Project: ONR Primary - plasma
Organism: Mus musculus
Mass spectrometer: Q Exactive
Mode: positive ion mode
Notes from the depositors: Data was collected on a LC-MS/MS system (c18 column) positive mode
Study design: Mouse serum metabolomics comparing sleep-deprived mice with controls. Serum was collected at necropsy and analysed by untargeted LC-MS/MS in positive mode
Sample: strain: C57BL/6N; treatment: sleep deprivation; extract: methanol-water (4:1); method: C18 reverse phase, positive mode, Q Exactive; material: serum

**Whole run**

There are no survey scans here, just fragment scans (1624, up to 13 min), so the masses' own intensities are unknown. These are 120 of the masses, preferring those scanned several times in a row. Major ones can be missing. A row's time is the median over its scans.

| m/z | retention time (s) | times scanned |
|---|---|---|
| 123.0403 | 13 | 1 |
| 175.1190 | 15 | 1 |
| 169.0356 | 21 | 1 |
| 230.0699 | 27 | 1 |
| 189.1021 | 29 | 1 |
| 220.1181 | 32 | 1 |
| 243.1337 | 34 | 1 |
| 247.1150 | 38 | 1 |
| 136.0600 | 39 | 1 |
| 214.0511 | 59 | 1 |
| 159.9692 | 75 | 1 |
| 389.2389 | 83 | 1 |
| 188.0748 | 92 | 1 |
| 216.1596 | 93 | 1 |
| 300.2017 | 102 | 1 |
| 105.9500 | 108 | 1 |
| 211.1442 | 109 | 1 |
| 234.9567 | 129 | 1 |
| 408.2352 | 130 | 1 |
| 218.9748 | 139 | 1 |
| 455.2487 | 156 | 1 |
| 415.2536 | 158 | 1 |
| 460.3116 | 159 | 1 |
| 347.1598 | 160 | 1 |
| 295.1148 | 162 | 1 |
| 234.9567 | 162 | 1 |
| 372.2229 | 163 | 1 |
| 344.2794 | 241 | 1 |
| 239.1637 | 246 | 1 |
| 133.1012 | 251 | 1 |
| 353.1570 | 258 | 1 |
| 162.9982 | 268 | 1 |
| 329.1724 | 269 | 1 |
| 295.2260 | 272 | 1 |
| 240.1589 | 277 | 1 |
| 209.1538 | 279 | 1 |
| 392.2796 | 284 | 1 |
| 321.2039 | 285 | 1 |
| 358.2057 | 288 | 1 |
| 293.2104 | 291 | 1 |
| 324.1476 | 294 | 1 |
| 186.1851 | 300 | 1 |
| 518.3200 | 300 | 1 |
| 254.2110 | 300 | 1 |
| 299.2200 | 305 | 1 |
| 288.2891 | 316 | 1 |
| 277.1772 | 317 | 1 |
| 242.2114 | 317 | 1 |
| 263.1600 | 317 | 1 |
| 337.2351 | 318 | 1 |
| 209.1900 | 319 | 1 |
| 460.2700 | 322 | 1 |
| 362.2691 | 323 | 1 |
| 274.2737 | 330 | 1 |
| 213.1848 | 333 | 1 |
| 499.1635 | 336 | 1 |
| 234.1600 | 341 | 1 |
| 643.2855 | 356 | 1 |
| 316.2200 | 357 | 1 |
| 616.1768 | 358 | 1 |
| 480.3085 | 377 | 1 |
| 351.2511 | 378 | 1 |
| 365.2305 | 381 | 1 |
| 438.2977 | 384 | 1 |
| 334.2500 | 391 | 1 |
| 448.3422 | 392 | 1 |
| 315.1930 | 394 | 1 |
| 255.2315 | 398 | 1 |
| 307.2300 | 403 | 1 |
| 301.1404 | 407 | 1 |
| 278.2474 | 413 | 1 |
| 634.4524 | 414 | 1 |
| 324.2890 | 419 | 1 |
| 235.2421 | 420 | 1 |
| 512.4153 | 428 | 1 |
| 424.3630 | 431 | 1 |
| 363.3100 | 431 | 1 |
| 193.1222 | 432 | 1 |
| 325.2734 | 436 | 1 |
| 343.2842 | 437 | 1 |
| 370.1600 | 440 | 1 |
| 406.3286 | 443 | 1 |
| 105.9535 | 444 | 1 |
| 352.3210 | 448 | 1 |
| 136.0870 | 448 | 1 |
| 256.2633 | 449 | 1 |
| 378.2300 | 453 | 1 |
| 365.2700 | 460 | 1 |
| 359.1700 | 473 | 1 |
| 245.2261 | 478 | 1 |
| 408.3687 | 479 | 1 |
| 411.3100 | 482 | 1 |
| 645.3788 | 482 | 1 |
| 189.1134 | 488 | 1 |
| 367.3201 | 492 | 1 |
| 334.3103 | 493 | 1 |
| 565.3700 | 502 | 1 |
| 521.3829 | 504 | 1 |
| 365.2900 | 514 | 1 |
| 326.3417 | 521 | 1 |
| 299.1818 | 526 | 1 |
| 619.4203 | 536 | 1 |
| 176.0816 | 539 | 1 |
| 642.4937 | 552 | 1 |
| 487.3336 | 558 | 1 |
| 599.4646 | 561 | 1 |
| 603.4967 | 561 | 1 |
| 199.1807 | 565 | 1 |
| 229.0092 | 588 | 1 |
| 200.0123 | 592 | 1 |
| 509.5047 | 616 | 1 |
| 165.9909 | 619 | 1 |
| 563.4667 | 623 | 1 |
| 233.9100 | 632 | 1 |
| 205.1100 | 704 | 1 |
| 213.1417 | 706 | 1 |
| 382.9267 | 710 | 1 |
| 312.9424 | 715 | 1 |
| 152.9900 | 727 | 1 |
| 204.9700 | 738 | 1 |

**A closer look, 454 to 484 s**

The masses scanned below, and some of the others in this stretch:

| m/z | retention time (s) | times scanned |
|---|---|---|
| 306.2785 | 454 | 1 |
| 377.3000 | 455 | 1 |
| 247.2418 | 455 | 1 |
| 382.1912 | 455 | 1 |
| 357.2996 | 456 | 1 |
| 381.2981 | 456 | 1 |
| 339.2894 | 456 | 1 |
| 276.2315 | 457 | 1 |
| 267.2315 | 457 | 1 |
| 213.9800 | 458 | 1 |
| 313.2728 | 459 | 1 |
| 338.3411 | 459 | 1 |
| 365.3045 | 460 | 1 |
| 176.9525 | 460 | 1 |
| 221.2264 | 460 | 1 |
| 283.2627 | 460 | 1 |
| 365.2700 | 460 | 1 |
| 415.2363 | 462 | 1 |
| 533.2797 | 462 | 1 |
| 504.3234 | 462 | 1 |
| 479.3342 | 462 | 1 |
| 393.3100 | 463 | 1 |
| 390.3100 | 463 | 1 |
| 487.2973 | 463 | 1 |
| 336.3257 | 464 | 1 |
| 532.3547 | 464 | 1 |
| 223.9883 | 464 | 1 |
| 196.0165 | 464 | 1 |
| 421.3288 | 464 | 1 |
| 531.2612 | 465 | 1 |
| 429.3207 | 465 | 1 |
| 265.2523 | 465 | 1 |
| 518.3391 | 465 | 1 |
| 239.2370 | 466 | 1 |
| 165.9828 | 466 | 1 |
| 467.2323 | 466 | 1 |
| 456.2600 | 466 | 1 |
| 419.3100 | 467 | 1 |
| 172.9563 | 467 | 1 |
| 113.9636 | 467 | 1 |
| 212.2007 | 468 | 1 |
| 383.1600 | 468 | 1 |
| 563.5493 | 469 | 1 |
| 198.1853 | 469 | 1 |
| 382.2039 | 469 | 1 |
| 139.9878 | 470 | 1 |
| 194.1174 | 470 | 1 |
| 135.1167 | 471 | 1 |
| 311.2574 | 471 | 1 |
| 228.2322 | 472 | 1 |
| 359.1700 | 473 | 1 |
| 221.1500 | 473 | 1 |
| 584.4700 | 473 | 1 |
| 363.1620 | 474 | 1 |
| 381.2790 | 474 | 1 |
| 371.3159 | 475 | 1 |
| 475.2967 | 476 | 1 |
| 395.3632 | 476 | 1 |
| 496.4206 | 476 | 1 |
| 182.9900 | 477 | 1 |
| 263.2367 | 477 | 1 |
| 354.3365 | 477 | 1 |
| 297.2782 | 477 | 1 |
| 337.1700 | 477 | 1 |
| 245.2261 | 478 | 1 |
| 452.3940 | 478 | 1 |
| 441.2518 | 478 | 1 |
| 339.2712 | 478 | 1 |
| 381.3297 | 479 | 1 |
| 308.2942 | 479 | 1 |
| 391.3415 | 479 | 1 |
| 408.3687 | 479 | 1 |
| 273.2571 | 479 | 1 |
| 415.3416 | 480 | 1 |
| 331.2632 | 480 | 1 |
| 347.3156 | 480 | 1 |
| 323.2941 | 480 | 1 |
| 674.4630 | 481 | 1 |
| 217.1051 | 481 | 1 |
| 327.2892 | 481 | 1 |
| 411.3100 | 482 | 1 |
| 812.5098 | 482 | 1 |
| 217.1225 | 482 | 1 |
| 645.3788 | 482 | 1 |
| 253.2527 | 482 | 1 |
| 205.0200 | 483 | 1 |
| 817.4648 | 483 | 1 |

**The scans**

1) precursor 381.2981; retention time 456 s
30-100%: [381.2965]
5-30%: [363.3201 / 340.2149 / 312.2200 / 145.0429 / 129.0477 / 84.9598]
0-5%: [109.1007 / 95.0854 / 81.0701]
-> Small ions: 109.1007 C8H13+, 95.0854 C7H11+, 81.0701 C6H9+.

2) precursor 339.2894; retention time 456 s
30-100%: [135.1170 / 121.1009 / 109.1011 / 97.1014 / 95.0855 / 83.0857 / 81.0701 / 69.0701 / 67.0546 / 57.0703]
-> C21H40O4, seen as [M+H-H2O]+: MG 18:1. Could also be FA 21:1;O2.
Annotated peaks:
- 57.0703 C4H9+
- 67.0546 C5H7+
- 69.0701 C5H9+
- 81.0701 C6H9+
- 83.0857 C6H11+
- 95.0855 C7H11+
- 97.1014 C7H13+
- 109.1011 C8H13+
- 121.1009 C9H13+
- 135.1170 C10H15+

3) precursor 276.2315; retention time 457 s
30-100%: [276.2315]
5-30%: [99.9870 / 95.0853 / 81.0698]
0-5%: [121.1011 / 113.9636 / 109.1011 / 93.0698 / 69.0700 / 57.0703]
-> Best ion formula, uncertain: C18H30NO+.
Annotated peaks:
- 57.0703 C4H9+
- 69.0700 C5H9+
- 81.0698 C6H9+
- 93.0698 C7H9+
- 95.0853 C7H11+
- 109.1011 C8H13+
- 121.1011 C9H13+
- 276.2315 C18H30NO+ precursor
Structure candidates for C18H29NO [M+H]+, most likely first:
- 0.07 CC(C)=CCCC(C)=CCCC1=CCC(C(N)=O)CC1
- 0.07 CC(=CC=CC(C)=NO)CCC1=C(C)CCCC1(C)C
- 0.86 something else

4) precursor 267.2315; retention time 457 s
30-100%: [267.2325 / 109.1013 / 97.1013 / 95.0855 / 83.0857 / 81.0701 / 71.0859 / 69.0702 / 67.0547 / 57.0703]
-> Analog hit: FA 18:1 | [M+H-H2O]+ | delta +1.9793 | +O -CH2. (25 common, 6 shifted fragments) That gives C17H31O2+. The scaffold is a hypothesis.
Annotated peaks:
- 57.0703 C4H9+
- 67.0547 C5H7+
- 69.0702 C5H9+
- 71.0859 C5H11+
- 81.0701 C6H9+
- 83.0857 C6H11+
- 95.0855 C7H11+
- 97.1013 C7H13+
- 109.1013 C8H13+
- 267.2325 C17H31O2+ precursor

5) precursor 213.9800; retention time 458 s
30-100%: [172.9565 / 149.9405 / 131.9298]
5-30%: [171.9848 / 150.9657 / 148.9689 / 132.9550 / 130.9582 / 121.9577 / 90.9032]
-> Reads as inorganic or metal-containing ion.

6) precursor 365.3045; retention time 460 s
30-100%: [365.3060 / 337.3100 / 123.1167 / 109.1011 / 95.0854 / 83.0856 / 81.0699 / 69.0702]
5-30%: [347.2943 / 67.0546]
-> The ion is C23H41O3+.
Annotated peaks:
- 67.0546 C5H7+
- 69.0702 C5H9+
- 81.0699 C6H9+
- 83.0856 C6H11+
- 95.0854 C7H11+
- 109.1011 C8H13+
- 123.1167 C9H15+
- 337.3100 C22H41O2+ (CO lost)
- 347.2943 C23H39O2+ (H2O lost)
- 365.3060 C23H41O3+ precursor

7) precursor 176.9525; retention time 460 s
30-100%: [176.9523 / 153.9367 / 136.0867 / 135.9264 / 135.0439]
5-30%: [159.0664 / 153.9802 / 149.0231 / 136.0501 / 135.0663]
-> No annotation.

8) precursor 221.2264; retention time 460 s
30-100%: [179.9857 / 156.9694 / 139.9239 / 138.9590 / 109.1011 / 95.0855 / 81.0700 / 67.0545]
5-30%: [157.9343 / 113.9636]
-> The ion is C16H29+. Some main peaks are unassigned, so the spectrum may be mixed.

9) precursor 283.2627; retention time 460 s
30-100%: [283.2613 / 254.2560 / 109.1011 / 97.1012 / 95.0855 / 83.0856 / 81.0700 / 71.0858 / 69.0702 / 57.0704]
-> [M+H]+ of C18H34O2. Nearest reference: FA 18:1; the fit is partial.
Annotated peaks:
- 57.0704 C4H9+
- 69.0702 C5H9+
- 71.0858 C5H11+
- 81.0700 C6H9+
- 83.0856 C6H11+
- 95.0855 C7H11+
- 97.1012 C7H13+
- 109.1011 C8H13+
- 283.2613 C18H35O2+ precursor

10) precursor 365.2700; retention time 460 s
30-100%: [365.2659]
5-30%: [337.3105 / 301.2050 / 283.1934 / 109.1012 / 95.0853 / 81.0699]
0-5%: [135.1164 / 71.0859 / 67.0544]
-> Small ions: 135.1164 C10H15+, 109.1012 C8H13+, 95.0853 C7H11+, 81.0699 C6H9+, 71.0859 C5H11+, 67.0544 C5H7+.

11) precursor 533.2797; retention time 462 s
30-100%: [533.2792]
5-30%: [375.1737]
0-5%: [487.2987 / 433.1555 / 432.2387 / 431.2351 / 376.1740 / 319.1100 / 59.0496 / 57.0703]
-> Small ions: 59.0496 C3H7O+, 57.0703 C4H9+.

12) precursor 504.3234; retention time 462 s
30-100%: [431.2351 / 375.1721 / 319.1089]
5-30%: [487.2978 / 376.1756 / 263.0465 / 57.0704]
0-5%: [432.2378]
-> Tentatively CC(C)(C)c1cc2c(c(C(C)(C)C)c1)OP(=O)(O)Oc1c(cc(C(C)(C)C)cc1C(C)(C)C)C2 (C29H43O4P, [M+NH4]+).
Annotated peaks:
- 57.0704 C4H9+
- 263.0465 C13H12O4P+
- 319.1089 C17H20O4P+
- 375.1721 C21H28O4P+
- 431.2351 C25H36O4P+ (C4H11N lost)
- 487.2978 C29H44O4P+ (NH3 lost)
Structure candidates for C29H43O4P [M+NH4]+, most likely first:
- 0.62 CC(C)(C)c1cc2c(c(C(C)(C)C)c1)OP(=O)(O)Oc1c(cc(C(C)(C)C)cc1C(C)(C)C)C2
- 0.38 something else

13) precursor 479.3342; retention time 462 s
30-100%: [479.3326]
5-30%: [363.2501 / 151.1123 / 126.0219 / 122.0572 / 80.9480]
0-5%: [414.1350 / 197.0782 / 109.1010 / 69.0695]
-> Best ion formula, uncertain: C26H48NaO6+.
Annotated peaks:
- 69.0695 C5H9+
- 109.1010 C8H13+
- 151.1123 C10H15O+
- 197.0782 C8H14NaO4+
- 363.2501 C20H36NaO4+
- 479.3326 C26H48NaO6+ precursor
Structure candidates for C26H48O6 [M+Na]+, most likely first:
- 0.16 4,7-di(hexanoyloxy)octyl hexanoate, CCCCCC(=O)OCCCC(CCC(C)OC(=O)CCCCC)OC(=O)CCCCC
- 0.84 something else

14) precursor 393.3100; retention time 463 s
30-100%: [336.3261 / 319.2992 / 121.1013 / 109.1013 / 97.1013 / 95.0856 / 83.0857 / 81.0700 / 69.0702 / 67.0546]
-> Small ions: 121.1013 C9H13+, 109.1013 C8H13+, 97.1013 C7H13+, 95.0856 C7H11+, 83.0857 C6H11+, 81.0700 C6H9+, 69.0702 C5H9+, 67.0546 C5H7+. Tentative formulas, best first: C23H41N2O3+, score 0.44.

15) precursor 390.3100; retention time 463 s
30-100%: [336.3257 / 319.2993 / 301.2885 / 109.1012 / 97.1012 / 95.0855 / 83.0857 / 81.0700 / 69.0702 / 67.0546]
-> Small ions: 109.1012 C8H13+, 97.1012 C7H13+, 95.0855 C7H11+, 83.0857 C6H11+, 81.0700 C6H9+, 69.0702 C5H9+, 67.0546 C5H7+.

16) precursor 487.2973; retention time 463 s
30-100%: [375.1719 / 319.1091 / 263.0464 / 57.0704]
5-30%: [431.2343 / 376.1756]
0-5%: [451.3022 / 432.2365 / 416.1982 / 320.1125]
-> Comes out with scan 12, and the two masses fit one molecule, C29H43O4P, as [M+NH4]+ there and [M+H]+ here. Tentatively CC(C)(C)c1cc2c(c(C(C)(C)C)c1)OP(=O)(O)Oc1c(cc(C(C)(C)C)cc1C(C)(C)C)C2 (C29H43O4P, [M+H]+). Likely class: Organic phosphoric acids and derivatives.
Annotated peaks:
- 57.0704 C4H9+
- 263.0464 C13H12O4P+
- 319.1091 C17H20O4P+
- 375.1719 C21H28O4P+
- 431.2343 C25H36O4P+ (C4H8 lost)
Structure candidates for C29H43O4P [M+H]+, most likely first:
- 0.53 CC(C)(C)c1cc2c(c(C(C)(C)C)c1)OP(=O)(O)Oc1c(cc(C(C)(C)C)cc1C(C)(C)C)C2
- 0.04 CC(C)(C)c1ccc2c(C(C)(C)C)c1Cc1c(C(C)(C)C)ccc(c1C(C)(C)C)OP(=O)(O)O2
- 0.04 COP1(=O)Oc2c(cc(C(C)(C)C)cc2C(C)(C)C)-c2cc(C(C)(C)C)cc(C(C)(C)C)c2O1
- 0.04 CC(C)(C)c1cc2c(c(C(C)(C)C)c1)Cc1c(cc(C(C)(C)C)cc1C(C)(C)C)OP(=O)(O)O2
- 0.35 something else

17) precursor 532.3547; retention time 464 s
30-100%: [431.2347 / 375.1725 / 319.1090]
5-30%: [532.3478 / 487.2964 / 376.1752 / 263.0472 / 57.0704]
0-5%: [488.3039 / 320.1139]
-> Mass differences fit C2H7N to 487.2964. Small ions: 57.0704 C4H9+.

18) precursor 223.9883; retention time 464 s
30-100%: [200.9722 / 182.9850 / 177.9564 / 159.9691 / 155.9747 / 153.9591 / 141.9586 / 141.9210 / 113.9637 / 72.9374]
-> Reads as inorganic or metal-containing ion.

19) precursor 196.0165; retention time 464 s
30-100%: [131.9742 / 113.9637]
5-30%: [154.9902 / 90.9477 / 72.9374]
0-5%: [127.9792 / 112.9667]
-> Reads as inorganic or metal-containing ion.

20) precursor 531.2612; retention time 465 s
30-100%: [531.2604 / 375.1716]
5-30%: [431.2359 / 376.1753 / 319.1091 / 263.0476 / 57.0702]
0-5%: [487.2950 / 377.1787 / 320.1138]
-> Appears at about the same time as scan 12, and together they fit one molecule, C29H43O4P, as [M+NH4]+ there and [M+2Na-H]+ here. Without that clue: Small ions: 57.0702 C4H9+.

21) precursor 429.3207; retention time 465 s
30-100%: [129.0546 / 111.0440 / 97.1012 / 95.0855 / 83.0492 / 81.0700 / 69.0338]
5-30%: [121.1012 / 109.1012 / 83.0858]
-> Tentatively Sorbitan monooleate, CCCCCCCCC=CCCCCCCCC(=O)OCC(O)C1OCC(O)C1O or a related isomer (C24H44O6, [M+H]+).
Annotated peaks:
- 69.0338 C4H5O+
- 81.0700 C6H9+
- 83.0492 C5H7O+
- 83.0858 C6H11+
- 95.0855 C7H11+
- 97.1012 C7H13+
- 109.1012 C8H13+
- 111.0440 C6H7O2+
- 121.1012 C9H13+
- 129.0546 C6H9O3+
Structure candidates for C24H44O6 [M+H]+, most likely first:
- 0.50 Sorbitan monooleate, CCCCCCCCC=CCCCCCCCC(=O)OCC(O)C1OCC(O)C1O
- 0.05 CCCCCCCCC=CCCCCCCCC(=O)OC(CO)C1OCC(O)C1O
- 0.45 something else

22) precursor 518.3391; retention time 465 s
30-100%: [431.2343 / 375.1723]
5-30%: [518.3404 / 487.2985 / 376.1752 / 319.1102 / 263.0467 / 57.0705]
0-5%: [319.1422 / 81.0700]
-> Mass differences fit CH5N to 487.2985. Tentative formulas, best first: C30H49NO4P+, score 0.79. If right, neutral C30H48NO4P, [M+H]+. Assuming C30H49NO4P+: peaks explained: 487.2985 C29H44O4P+, 431.2343 C25H36O4P+, 375.1723 C21H28O4P+, 319.1102 C17H20O4P+, 263.0467 C13H12O4P+, 57.0705 C4H9+.

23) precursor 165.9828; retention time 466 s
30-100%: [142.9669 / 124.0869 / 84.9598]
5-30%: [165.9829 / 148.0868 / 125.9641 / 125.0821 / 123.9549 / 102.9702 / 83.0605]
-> Reads as inorganic or metal-containing ion. A better scan would help confirm this.

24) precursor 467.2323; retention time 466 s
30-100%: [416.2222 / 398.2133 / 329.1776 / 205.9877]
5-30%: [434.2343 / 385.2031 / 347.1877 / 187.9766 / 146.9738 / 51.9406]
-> Unassigned.

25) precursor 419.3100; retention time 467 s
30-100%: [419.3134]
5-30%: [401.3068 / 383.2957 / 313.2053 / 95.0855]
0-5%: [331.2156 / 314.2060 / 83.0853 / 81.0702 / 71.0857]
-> Small ions: 95.0855 C7H11+, 83.0853 C6H11+, 81.0702 C6H9+, 71.0857 C5H11+.

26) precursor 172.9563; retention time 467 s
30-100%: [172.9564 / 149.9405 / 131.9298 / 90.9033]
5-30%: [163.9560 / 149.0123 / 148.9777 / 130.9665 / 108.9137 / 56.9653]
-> Reads as inorganic or metal-containing ion.

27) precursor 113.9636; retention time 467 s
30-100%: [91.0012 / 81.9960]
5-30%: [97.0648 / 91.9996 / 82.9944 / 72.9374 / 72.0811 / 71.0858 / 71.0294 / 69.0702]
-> No confident match or formula.

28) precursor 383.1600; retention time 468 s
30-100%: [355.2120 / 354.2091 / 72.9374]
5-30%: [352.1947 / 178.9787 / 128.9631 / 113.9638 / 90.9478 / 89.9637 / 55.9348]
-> Not annotated.

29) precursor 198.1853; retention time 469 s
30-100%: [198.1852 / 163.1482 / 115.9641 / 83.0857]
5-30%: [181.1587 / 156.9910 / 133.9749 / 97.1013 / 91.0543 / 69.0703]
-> The ion is C12H24NO+.
Annotated peaks:
- 69.0703 C5H9+
- 83.0857 C6H11+
- 91.0543 C7H7+
- 97.1013 C7H13+
- 163.1482 C12H19+ (H2O + NH3 lost)
- 181.1587 C12H21O+ (NH3 lost)
- 198.1852 C12H24NO+ precursor

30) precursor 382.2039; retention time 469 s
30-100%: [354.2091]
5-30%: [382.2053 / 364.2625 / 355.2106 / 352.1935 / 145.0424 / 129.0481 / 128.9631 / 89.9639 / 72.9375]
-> Mass differences fit CO to 354.2091, CH2O to 352.1935. Tentative formulas, best first: C20H32NO4S+, score 0.25.

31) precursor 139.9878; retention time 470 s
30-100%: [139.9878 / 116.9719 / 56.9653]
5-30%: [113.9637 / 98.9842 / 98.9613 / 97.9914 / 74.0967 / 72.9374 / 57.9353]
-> Reads as inorganic or metal-containing ion.

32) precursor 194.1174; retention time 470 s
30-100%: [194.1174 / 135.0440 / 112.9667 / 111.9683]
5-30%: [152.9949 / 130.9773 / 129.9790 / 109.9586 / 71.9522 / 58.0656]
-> The ion is C11H16NO2+. A better scan would help confirm this. Some main peaks are unassigned, so the spectrum may be mixed.

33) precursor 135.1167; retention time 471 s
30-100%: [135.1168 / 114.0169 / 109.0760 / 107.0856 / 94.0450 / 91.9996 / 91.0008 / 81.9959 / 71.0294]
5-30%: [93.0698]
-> Best ion formula, uncertain: C10H15+. Some main peaks are unassigned, so the spectrum may be mixed.

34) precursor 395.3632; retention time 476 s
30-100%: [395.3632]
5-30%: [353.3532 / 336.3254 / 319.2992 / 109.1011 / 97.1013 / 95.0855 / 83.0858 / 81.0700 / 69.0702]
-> Best ion formula, uncertain: C24H47N2O2+.
Annotated peaks:
- 69.0702 C5H9+
- 81.0700 C6H9+
- 83.0858 C6H11+
- 95.0855 C7H11+
- 97.1013 C7H13+
- 109.1011 C8H13+
- 319.2992 C22H39O+ (C2H8N2O lost)
- 336.3254 C22H42NO+ (C2H5NO lost)
- 353.3532 C22H45N2O+ (C2H2O lost)
- 395.3632 C24H47N2O2+ precursor

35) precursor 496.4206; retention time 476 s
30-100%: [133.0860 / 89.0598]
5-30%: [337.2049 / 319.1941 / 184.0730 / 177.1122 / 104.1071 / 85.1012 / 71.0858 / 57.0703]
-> The ion is C26H58NO7+.
Annotated peaks:
- 57.0703 C4H9+
- 71.0858 C5H11+
- 85.1012 C6H13+

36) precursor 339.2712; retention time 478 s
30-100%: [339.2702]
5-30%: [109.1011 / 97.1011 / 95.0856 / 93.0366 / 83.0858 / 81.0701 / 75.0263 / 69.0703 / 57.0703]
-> Level 4: C21H39OS+.
Annotated peaks:
- 57.0703 C4H9+
- 69.0703 C5H9+
- 75.0263 C3H7S+
- 81.0701 C6H9+
- 83.0858 C6H11+
- 93.0366 C3H9OS+
- 95.0856 C7H11+
- 97.1011 C7H13+
- 109.1011 C8H13+
- 339.2702 C21H39OS+ precursor

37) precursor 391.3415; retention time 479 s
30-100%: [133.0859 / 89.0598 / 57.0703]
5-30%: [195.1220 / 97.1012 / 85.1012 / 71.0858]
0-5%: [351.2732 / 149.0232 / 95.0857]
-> The ion is C22H47O5+.
Annotated peaks:
- 57.0703 C4H9+
- 71.0858 C5H11+
- 85.1012 C6H13+
- 97.1012 C7H13+
- 195.1220 C8H19O5+

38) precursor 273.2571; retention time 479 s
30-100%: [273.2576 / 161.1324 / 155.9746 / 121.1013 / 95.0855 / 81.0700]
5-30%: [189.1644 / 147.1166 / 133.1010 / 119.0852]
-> The ion is C20H33+.
Annotated peaks:
- 81.0700 C6H9+
- 95.0855 C7H11+
- 119.0852 C9H11+
- 121.1013 C9H13+
- 133.1010 C10H13+
- 147.1166 C11H15+
- 161.1324 C12H17+
- 189.1644 C14H21+ (C6H12 lost)
- 273.2576 C20H33+ precursor

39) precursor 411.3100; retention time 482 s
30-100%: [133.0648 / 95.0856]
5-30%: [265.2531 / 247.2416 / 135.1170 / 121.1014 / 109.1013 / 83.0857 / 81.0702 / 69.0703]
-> The ion is C24H43O5+.
Annotated peaks:
- 69.0703 C5H9+
- 81.0702 C6H9+
- 83.0857 C6H11+
- 95.0856 C7H11+
- 109.1013 C8H13+
- 121.1014 C9H13+
- 133.0648 C9H9O+
- 135.1170 C10H15+
- 247.2416 C18H31+
- 265.2531 C18H33O+
Structure candidates, most likely first:
- 0.11 CCCCCCCCC=CCCCCCCCC(=O)OC1COC2C(O)COC12 as [M+H]+
- 0.07 Sorbitan monooleate, CCCCCCCCC=CCCCCCCCC(=O)OCC(O)C1OCC(O)C1O as [M+H-H2O]+
- 0.04 CCCCCCCCC=CCCCCCCCC(=O)OCC1(CO)CCC(=O)O1 as [M+H]+
- 0.78 something else

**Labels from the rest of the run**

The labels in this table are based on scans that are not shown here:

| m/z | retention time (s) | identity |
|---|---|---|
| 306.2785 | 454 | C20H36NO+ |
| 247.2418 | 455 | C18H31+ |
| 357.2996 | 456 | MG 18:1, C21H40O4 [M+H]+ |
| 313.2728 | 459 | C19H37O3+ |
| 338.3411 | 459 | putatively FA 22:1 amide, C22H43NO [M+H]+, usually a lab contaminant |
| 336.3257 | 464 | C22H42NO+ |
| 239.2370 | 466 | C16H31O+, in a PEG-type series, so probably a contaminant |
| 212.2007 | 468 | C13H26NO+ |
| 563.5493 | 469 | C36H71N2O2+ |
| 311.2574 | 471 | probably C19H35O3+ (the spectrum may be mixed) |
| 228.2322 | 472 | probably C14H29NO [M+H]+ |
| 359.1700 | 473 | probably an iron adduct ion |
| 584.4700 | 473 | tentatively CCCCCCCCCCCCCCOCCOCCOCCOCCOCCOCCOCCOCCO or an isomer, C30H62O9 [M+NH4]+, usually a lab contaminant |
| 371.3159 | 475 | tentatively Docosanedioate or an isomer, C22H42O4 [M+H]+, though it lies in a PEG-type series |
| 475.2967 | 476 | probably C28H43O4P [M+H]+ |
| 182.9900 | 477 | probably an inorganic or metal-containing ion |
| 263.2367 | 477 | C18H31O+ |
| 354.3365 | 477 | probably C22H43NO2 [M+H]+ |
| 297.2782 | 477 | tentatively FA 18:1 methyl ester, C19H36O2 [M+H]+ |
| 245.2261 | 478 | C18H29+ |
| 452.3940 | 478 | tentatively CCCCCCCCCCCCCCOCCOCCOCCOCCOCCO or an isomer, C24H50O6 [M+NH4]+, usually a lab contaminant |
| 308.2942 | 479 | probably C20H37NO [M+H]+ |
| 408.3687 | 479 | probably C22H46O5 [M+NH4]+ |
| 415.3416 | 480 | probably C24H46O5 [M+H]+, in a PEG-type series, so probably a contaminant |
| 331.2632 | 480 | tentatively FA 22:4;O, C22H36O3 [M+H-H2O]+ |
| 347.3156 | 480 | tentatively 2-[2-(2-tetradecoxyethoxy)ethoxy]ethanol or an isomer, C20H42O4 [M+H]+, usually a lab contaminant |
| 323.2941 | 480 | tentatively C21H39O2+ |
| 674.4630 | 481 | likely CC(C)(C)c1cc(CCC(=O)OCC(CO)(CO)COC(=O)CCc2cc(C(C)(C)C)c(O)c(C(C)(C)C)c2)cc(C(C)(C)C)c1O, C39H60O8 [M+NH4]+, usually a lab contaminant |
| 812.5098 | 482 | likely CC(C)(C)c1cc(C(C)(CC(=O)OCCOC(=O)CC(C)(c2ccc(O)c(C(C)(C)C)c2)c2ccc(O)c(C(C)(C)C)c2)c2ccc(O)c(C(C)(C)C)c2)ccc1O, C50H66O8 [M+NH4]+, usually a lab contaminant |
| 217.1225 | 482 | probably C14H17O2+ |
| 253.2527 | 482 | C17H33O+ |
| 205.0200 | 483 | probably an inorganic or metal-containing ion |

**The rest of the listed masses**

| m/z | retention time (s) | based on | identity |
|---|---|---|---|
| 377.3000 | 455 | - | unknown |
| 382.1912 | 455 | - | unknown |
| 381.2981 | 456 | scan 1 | unknown |
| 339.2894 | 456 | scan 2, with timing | probably [M+H-H2O]+ of the molecule that gives 357.2996 (MG 18:1) |
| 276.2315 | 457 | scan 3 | tentatively C18H30NO+ |
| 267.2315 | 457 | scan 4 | C17H31O2+ |
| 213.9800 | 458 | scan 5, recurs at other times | probably an inorganic or metal-containing ion (perhaps background, or a peak's tail) |
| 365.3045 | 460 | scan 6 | C23H41O3+ |
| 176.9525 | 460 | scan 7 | unknown |
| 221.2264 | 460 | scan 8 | probably C16H29+ (the spectrum may be mixed) |
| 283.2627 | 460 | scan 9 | tentatively FA 18:1 or an isomer, C18H34O2 [M+H]+, though it lies in a PEG-type series |
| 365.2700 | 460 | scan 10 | unknown |
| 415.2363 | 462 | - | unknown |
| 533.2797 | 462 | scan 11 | unknown |
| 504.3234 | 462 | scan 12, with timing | probably [M+NH4]+ of the molecule that gives 487.2973 (C29H43O4P), usually a lab contaminant |
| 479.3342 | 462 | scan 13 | tentatively C26H48NaO6+ |
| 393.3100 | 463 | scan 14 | unknown |
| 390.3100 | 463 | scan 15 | unknown |
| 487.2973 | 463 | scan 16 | tentatively CC(C)(C)c1cc2c(c(C(C)(C)C)c1)OP(=O)(O)Oc1c(cc(C(C)(C)C)cc1C(C)(C)C)C2, C29H43O4P [M+H]+, usually a lab contaminant |
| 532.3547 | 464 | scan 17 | unknown |
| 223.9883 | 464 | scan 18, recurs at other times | probably an inorganic or metal-containing ion (perhaps background, or a peak's tail) |
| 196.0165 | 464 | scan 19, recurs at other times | probably an inorganic or metal-containing ion (perhaps background, or a peak's tail) |
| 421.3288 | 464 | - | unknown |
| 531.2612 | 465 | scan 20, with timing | probably [M+2Na-H]+ of the molecule that gives 487.2973 (C29H43O4P), usually a lab contaminant |
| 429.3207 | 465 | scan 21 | tentatively Sorbitan monooleate or an isomer, C24H44O6 [M+H]+, usually a lab contaminant |
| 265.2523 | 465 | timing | probably [M+H-H2O]+ of the molecule that gives 283.2627 (tentatively FA 18:1 or an isomer), though it lies in a PEG-type series |
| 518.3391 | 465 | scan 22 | unknown |
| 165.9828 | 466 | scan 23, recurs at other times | probably an inorganic or metal-containing ion (perhaps background, or a peak's tail) |
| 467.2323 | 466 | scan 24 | unknown |
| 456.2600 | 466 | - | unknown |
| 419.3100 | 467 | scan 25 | unknown |
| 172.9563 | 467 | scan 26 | probably an inorganic or metal-containing ion |
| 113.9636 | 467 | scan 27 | unknown |
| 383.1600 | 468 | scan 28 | unknown |
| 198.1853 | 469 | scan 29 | C12H24NO+ |
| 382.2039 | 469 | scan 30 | unknown |
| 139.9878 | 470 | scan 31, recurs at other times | probably an inorganic or metal-containing ion (perhaps background, or a peak's tail) |
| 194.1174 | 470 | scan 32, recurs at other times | probably C11H16NO2+ (the spectrum may be mixed) (perhaps background, or a peak's tail) |
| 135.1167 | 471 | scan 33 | tentatively C10H15+ (the spectrum may be mixed) |
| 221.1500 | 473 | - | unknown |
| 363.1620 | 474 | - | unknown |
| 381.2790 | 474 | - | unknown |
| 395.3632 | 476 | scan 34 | tentatively C24H47N2O2+ |
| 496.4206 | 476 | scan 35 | C26H58NO7+ |
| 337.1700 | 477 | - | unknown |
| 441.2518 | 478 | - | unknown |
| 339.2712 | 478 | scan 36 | C21H39OS+ |
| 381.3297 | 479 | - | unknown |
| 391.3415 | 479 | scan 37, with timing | probably [M+H]+ of the molecule that gives 408.3687 (C22H46O5) |
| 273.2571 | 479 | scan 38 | C20H33+ |
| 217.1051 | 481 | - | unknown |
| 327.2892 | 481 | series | probably an ethoxylated polymer, in a series with steps of C2H4O |
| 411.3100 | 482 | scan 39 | C24H43O5+ |
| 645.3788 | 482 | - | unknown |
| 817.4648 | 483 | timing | probably [M+Na]+ of the molecule that gives 812.5098 (C50H66O8), usually a lab contaminant |

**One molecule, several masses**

- At 456 s, 2 masses probably come from one molecule, MG 18:1 (C21H40O4): 357.2996 [M+H]+ and 339.2894 [M+H-H2O]+.
- At 460 s, 2 masses probably come from one molecule, tentatively FA 18:1 or an isomer (C18H34O2), though it lies in a PEG-type series: 283.2627 [M+H]+ and 265.2523 [M+H-H2O]+.
- At 463 s, 3 masses probably come from one molecule, tentatively CC(C)(C)c1cc2c(c(C(C)(C)C)c1)OP(=O)(O)Oc1c(cc(C(C)(C)C)cc1C(C)(C)C)C2 (C29H43O4P), usually a lab contaminant: 487.2973 [M+H]+, 504.3234 [M+NH4]+ and 531.2612 [M+2Na-H]+.
- At 479 s, 2 masses probably come from one molecule, C22H46O5: 408.3687 [M+NH4]+ and 391.3415 [M+H]+.
- At 482 s, 2 masses probably come from one molecule, likely CC(C)(C)c1cc(C(C)(CC(=O)OCCOC(=O)CC(C)(c2ccc(O)c(C(C)(C)C)c2)c2ccc(O)c(C(C)(C)C)c2)c2ccc(O)c(C(C)(C)C)c2)ccc1O (C50H66O8), usually a lab contaminant: 812.5098 [M+NH4]+ and 817.4648 [M+Na]+.